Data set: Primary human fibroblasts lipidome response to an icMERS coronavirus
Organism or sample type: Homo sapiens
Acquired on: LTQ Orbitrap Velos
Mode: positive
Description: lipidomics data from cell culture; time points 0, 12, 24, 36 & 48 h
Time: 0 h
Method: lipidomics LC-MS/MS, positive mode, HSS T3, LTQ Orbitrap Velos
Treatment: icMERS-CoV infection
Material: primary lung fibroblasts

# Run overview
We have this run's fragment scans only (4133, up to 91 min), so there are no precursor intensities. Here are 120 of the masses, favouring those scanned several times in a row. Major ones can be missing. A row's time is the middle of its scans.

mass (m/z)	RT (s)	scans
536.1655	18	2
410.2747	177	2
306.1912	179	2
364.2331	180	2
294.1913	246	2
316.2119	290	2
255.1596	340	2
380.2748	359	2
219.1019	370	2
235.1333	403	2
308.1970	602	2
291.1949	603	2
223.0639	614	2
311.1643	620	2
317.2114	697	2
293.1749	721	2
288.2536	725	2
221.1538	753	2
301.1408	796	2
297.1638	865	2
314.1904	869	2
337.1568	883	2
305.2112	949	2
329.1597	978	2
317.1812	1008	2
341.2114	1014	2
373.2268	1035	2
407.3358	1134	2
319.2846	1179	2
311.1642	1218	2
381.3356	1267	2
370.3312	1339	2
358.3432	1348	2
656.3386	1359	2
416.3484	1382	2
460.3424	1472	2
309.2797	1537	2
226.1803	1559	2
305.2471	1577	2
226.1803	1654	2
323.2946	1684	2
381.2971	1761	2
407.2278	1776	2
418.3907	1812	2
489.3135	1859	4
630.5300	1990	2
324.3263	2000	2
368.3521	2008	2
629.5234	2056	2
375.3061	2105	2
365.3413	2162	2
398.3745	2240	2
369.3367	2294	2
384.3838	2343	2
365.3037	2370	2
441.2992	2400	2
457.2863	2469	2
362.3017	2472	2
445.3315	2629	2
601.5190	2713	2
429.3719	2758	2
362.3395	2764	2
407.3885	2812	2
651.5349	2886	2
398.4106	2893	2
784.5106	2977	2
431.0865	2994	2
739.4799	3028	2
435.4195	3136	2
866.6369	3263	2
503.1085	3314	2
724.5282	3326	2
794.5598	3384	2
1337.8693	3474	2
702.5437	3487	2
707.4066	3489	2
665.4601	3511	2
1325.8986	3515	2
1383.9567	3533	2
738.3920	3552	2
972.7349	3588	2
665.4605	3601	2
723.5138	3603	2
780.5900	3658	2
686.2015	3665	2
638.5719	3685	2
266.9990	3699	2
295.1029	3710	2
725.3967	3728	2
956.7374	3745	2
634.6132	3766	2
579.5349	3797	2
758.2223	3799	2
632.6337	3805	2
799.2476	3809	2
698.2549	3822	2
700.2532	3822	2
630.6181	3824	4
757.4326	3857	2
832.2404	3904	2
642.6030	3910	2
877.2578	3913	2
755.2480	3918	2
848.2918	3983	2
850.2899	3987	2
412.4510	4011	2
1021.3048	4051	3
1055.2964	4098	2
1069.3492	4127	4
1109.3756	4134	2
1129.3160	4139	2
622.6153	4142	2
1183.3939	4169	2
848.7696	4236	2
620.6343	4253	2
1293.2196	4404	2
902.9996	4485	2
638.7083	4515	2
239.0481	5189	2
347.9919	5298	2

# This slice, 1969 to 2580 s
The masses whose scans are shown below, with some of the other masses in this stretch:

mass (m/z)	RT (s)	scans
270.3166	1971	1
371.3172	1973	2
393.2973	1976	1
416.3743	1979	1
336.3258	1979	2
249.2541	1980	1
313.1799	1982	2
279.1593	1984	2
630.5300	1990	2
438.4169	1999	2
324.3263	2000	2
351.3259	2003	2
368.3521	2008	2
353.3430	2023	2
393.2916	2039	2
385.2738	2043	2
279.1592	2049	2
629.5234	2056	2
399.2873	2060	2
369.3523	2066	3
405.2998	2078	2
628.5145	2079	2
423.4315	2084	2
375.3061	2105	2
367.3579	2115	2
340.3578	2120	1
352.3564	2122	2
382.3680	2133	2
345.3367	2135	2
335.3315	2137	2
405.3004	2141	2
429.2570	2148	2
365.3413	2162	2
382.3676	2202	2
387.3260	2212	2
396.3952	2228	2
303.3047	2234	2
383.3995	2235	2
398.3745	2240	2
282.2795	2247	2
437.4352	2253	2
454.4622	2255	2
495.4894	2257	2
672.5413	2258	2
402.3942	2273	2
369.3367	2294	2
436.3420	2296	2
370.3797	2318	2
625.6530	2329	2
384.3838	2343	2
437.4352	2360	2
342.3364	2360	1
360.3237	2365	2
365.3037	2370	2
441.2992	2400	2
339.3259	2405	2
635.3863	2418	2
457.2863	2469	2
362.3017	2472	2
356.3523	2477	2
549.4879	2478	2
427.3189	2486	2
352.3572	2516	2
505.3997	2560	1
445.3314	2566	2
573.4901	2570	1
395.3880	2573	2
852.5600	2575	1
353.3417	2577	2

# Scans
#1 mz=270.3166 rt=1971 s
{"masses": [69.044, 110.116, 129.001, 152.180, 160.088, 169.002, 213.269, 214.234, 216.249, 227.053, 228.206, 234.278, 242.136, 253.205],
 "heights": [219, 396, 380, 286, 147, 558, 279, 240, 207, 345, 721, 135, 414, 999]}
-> Tentative composition C18H40N+. This scan alone may not settle the call. Some main peaks are unassigned, so the spectrum may be mixed.

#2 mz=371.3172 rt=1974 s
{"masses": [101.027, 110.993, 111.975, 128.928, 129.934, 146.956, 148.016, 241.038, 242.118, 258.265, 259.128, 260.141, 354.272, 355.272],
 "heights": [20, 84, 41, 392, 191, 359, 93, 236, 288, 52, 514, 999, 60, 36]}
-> Composition C22H43O4+; not identified further. This scan alone may not settle the call. Some main peaks are unassigned, so the spectrum may be mixed.

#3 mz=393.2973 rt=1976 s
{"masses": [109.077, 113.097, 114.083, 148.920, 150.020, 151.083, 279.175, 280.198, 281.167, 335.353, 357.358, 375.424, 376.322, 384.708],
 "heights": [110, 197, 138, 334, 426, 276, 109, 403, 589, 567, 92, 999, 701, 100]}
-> Composition C22H42NaO4+; not identified further. This ion alone may not settle the call. Some main peaks are unassigned, so the spectrum may be mixed.

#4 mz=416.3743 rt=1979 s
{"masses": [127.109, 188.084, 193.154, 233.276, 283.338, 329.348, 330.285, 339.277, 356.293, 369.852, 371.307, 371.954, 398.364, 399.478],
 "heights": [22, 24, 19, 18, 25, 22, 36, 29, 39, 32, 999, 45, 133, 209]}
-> Tentative composition C24H50NO4+. This scan alone may not settle the call. Some main peaks are unassigned, so the spectrum may be mixed.

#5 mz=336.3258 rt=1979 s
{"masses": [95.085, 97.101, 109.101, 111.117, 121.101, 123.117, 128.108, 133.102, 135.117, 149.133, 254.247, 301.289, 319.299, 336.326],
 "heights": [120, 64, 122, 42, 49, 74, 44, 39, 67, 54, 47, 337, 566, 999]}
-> Composition C22H42NO+; not identified further.
Fragment ions:
- 336.326 = C22H42NO+ precursor
- 319.299 = C22H39O+ (NH3 lost)
- 301.289 = C22H37+ (H2O + NH3 lost)
- 254.247 = C16H32NO+ (C6H10 lost)
- 149.133 = C11H17+
- 135.117 = C10H15+
- 133.102 = C10H13+
- 128.108 = C7H14NO+
- 123.117 = C9H15+
- 121.101 = C9H13+
- 111.117 = C8H15+
- 109.101 = C8H13+
- 97.101 = C7H13+
- 95.085 = C7H11+

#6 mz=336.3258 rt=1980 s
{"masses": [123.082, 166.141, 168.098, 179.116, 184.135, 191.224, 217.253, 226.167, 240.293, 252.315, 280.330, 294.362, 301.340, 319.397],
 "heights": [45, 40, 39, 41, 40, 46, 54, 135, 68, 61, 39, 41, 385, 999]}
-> Composition C22H42NO+; not identified further. This scan alone may not settle the call. Some main peaks are unassigned, so the spectrum may be mixed.

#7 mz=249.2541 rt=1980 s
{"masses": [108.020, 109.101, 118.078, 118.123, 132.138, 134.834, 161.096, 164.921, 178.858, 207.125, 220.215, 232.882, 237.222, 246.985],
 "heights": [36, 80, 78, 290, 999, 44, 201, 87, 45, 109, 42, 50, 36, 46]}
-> By mass alone: 132.138 C7H18NO+, 118.123 C6H16NO+. No confident formula. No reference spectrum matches.

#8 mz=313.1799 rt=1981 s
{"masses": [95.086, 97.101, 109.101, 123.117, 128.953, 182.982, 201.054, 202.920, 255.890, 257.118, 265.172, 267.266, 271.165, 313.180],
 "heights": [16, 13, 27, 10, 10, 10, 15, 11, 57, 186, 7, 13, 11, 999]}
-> Composition C20H25O3+; not identified further.
Fragment ions:
- 313.180 = C20H25O3+ precursor
- 257.118 = C16H17O3+ (C4H8 lost)
- 201.054 = C12H9O3+
- 123.117 = C9H15+
- 109.101 = C8H13+
- 97.101 = C7H13+
- 95.086 = C7H11+

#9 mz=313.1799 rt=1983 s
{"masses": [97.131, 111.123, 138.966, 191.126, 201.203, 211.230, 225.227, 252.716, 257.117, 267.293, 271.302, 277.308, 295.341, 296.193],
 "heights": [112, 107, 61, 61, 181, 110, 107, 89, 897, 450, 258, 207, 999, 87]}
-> Composition C20H25O3+; not identified further. This scan alone may not settle the call. Some main peaks are unassigned, so the spectrum may be mixed.

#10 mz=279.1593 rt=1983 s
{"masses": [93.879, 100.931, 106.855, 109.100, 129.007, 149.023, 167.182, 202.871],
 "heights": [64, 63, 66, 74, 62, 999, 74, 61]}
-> Likely formula C16H22O4 ([M+H]+, ion C16H23O4+). Class: Benzene and substituted derivatives.
Fragment ions:
- 149.023 = C8H5O3+
- 109.100 = C8H13+

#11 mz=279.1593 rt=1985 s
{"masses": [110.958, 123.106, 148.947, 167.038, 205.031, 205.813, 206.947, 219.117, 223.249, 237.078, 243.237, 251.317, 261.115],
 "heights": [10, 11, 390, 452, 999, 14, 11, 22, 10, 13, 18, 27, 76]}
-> Composition C16H23O4+; not identified further. This scan alone may not settle the call. Some main peaks are unassigned, so the spectrum may be mixed.

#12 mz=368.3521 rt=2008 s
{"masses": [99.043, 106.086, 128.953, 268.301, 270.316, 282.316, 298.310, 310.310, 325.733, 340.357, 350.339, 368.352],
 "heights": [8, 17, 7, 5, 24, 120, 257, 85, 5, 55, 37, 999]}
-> Composition C23H46NO2+; not identified further.
Fragment ions:
- 368.352 = C23H46NO2+ precursor
- 340.357 = C22H46NO+ (CO lost)
- 310.310 = C20H40NO+ (C3H6O lost)
- 298.310 = C19H40NO+ (C4H6O lost)
- 282.316 = C19H40N+ (C4H6O2 lost)
- 270.316 = C18H40N+ (C5H6O2 lost)
- 106.086 = C4H12NO2+

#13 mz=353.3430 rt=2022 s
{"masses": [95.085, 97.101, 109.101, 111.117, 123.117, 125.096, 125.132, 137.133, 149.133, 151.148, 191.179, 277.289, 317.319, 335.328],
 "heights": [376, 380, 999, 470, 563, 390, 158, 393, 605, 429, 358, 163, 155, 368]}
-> Likely formula C23H44O2 ([M+H]+, ion C23H45O2+).
Fragment ions:
- 317.319 = C23H41+ (2 H2O lost)
- 277.289 = C20H37+ (C3H8O2 lost)
- 191.179 = C14H23+
- 151.148 = C11H19+
- 149.133 = C11H17+
- 137.133 = C10H17+
- 125.132 = C9H17+
- 125.096 = C8H13O+
- 123.117 = C9H15+
- 111.117 = C8H15+
- 109.101 = C8H13+
- 97.101 = C7H13+
- 95.085 = C7H11+

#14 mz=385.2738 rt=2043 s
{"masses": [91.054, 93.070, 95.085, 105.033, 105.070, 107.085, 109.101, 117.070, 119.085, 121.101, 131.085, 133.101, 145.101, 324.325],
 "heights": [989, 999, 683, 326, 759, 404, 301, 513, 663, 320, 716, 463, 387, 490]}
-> Level 3: related to the [M+H]+ ion of 7-ethenyl-1,4a,7-trimethyl-6-oxo-2,3,4,8,8a,9,10,10a-octahydrophenanthrene-1-carboxylic acid, C=CC1(C)CC2CCC3C(C)(C(=O)O)CCCC3(C)C2=CC1=O, with +C5H8 (+68.0626 Da). So [M+H]+ of C25H36O3. Treat the relationship as a lead only.
Fragment ions:
- 145.101 = C11H13+
- 133.101 = C10H13+
- 131.085 = C10H11+
- 121.101 = C9H13+
- 119.085 = C9H11+
- 117.070 = C9H9+
- 109.101 = C8H13+
- 107.085 = C8H11+
- 105.070 = C8H9+
- 95.085 = C7H11+
- 93.070 = C7H9+
- 91.054 = C7H7+

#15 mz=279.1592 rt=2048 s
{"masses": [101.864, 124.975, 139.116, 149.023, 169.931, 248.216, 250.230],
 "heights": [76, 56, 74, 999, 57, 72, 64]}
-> Likely formula C16H22O4 ([M+H]+, ion C16H23O4+). Class: Benzene and substituted derivatives.
Fragment ions:
- 149.023 = C8H5O3+

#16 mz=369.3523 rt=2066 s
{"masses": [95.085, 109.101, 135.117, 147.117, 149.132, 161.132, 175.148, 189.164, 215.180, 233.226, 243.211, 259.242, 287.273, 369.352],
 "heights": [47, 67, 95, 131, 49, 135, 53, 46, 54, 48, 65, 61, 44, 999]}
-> Composition C27H45+; not identified further. Class: Steroids and steroid derivatives.
Fragment ions:
- 369.352 = C27H45+ precursor
- 287.273 = C21H35+ (C6H10 lost)
- 259.242 = C19H31+
- 243.211 = C18H27+
- 233.226 = C17H29+
- 215.180 = C16H23+
- 189.164 = C14H21+
- 175.148 = C13H19+
- 161.132 = C12H17+
- 149.132 = C11H17+
- 147.117 = C11H15+
- 135.117 = C10H15+
- 109.101 = C8H13+
- 95.085 = C7H11+

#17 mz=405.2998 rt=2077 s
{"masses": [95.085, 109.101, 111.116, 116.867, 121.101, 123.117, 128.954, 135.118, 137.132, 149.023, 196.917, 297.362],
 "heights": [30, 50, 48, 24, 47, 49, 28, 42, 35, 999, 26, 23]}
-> Tentative composition C25H41O4+. Class: Benzene and substituted derivatives.
Fragment ions:
- 149.023 = C8H5O3+
- 135.118 = C10H15+
- 123.117 = C9H15+
- 121.101 = C9H13+
- 111.116 = C8H15+
- 109.101 = C8H13+

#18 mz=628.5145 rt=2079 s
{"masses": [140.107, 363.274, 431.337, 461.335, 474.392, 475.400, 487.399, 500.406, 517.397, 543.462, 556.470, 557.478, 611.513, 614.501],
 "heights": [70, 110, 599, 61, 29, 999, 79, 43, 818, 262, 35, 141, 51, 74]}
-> Formula candidates: C36H70NO7+ 0.84. Under C36H70NO7+: peaks explained: 614.501 C35H68NO7+, 557.478 C33H65O6+, 543.462 C32H63O6+, 487.399 C28H55O6+, 475.400 C27H55O6+, 431.337 C24H47O6+, 363.274 C19H39O6+, 140.107 C8H14NO+. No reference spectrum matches.

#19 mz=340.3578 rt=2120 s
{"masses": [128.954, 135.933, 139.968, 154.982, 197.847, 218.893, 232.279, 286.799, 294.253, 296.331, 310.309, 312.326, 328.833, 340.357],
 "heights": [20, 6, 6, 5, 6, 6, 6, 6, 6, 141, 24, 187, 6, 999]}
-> Composition C22H46NO+; not identified further.
Fragment ions:
- 340.357 = C22H46NO+ precursor
- 312.326 = C20H42NO+ (C2H4 lost)
- 310.309 = C20H40NO+ (C2H6 lost)
- 296.331 = C20H42N+ (C2H4O lost)

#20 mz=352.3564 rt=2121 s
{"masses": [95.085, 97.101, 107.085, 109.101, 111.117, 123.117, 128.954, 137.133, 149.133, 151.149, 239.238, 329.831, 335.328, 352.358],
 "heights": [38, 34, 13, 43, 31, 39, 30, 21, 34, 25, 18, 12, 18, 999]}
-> Composition C23H46NO+; not identified further.
Fragment ions:
- 352.358 = C23H46NO+ precursor
- 239.238 = C16H31O+
- 151.149 = C11H19+
- 149.133 = C11H17+
- 137.133 = C10H17+
- 123.117 = C9H15+
- 111.117 = C8H15+
- 109.101 = C8H13+
- 107.085 = C8H11+
- 97.101 = C7H13+
- 95.085 = C7H11+

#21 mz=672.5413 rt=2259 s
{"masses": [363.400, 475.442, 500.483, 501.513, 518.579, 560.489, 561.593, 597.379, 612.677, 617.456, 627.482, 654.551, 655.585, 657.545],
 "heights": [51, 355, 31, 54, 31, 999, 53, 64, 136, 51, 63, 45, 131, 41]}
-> Tentative composition C38H74NO8+.
Fragment ions:
- 627.482 = C36H67O8+ (C2H7N lost)
- 560.489 = C32H66NO6+
- 363.400 = C26H51+

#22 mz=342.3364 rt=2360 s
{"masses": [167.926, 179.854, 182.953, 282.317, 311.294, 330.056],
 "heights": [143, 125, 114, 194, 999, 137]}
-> Composition C21H44NO2+; not identified further.
Fragment ions:
- 311.294 = C20H39O2+ (CH5N lost)
- 282.317 = C19H40N+ (C2H4O2 lost)

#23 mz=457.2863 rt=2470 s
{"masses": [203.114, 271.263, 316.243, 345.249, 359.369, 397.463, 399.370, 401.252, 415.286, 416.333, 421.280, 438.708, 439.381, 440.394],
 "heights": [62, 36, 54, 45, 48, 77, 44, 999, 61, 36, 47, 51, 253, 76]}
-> Tentative composition C28H42O3P+. This scan alone may not settle the call. Some main peaks are unassigned, so the spectrum may be mixed.

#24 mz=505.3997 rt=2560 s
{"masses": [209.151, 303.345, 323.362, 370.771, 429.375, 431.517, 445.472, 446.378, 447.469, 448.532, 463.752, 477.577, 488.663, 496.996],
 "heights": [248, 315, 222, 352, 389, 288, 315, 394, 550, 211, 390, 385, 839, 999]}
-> No confident formula. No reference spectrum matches.

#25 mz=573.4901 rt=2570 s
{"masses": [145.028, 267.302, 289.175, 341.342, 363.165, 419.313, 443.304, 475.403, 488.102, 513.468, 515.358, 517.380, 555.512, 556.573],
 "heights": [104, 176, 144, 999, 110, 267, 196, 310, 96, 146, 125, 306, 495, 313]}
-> Tentative composition C37H65O4+. This scan alone may not settle the call. Some main peaks are unassigned, so the spectrum may be mixed.

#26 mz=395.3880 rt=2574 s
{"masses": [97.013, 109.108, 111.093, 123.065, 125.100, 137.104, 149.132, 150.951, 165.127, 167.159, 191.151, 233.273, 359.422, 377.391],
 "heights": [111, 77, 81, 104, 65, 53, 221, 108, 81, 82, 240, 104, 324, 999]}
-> Composition C26H51O2+; not identified further. This scan alone may not settle the call. Some main peaks are unassigned, so the spectrum may be mixed.

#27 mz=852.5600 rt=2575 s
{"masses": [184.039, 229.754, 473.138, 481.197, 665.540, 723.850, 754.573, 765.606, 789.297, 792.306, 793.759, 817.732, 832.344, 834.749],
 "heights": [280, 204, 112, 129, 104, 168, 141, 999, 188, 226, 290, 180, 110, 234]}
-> Tentative composition C43H83NO13P+. This ion alone may not settle the call. Some main peaks are unassigned, so the spectrum may be mixed.

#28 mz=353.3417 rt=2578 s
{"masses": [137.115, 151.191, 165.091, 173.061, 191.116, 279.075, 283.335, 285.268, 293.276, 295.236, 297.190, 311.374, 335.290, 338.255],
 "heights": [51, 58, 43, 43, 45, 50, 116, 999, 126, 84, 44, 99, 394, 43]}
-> Composition C23H45O2+; not identified further. This scan alone may not settle the call. Some main peaks are unassigned, so the spectrum may be mixed.

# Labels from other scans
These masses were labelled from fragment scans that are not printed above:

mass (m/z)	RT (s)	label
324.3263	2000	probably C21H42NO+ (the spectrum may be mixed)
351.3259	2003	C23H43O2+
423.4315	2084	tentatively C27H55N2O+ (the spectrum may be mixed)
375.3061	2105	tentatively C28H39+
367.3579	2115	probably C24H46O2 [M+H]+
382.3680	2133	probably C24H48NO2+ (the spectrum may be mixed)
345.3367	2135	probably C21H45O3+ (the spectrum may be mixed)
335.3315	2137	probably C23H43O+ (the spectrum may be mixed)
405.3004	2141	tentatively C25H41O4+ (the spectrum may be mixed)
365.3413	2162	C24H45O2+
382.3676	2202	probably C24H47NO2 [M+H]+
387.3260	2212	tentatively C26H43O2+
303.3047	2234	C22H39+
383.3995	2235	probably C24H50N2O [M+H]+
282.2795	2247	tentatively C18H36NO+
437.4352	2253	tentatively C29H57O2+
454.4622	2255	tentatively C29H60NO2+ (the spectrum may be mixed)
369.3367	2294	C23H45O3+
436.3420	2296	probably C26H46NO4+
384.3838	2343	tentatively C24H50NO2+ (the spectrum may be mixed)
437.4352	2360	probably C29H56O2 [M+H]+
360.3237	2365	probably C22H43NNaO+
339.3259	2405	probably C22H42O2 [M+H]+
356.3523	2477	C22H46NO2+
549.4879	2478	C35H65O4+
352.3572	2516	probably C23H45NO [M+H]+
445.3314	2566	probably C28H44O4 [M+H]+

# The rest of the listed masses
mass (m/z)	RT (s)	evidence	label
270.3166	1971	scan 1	tentatively C18H40N+ (the spectrum may be mixed)
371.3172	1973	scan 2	probably C22H43O4+ (the spectrum may be mixed)
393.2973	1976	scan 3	probably C22H42NaO4+ (the spectrum may be mixed)
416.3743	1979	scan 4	tentatively C24H50NO4+ (the spectrum may be mixed)
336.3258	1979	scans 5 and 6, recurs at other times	C22H42NO+ (perhaps background, or a peak's tail)
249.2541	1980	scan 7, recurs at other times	unknown (perhaps background, or a peak's tail)
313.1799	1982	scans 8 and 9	C20H25O3+
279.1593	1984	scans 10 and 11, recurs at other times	probably C16H22O4 [M+H]+ (perhaps background, or a peak's tail)
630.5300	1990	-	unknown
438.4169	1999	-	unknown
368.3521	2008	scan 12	C23H46NO2+
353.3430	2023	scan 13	probably C23H44O2 [M+H]+
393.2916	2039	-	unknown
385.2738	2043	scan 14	probably C25H36O3 [M+H]+
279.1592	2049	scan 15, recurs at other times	probably C16H22O4 [M+H]+ (perhaps background, or a peak's tail)
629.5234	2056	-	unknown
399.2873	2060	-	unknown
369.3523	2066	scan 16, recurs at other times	C27H45+ (perhaps background, or a peak's tail)
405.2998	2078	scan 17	tentatively C25H41O4+
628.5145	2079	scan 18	unknown
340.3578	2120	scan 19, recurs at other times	C22H46NO+ (perhaps background, or a peak's tail)
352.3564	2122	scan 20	C23H46NO+
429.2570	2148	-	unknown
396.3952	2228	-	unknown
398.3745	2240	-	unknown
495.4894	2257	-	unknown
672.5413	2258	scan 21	tentatively C38H74NO8+
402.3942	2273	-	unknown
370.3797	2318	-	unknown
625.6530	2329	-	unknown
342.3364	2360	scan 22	C21H44NO2+
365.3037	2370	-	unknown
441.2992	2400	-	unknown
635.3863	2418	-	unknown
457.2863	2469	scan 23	tentatively C28H42O3P+ (the spectrum may be mixed)
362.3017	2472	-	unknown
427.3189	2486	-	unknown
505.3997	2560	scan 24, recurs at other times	unknown (perhaps background, or a peak's tail)
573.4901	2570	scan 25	tentatively C37H65O4+ (the spectrum may be mixed)
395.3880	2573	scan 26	probably C26H51O2+ (the spectrum may be mixed)
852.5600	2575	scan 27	tentatively C43H83NO13P+ (the spectrum may be mixed)
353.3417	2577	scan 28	probably C23H45O2+ (the spectrum may be mixed)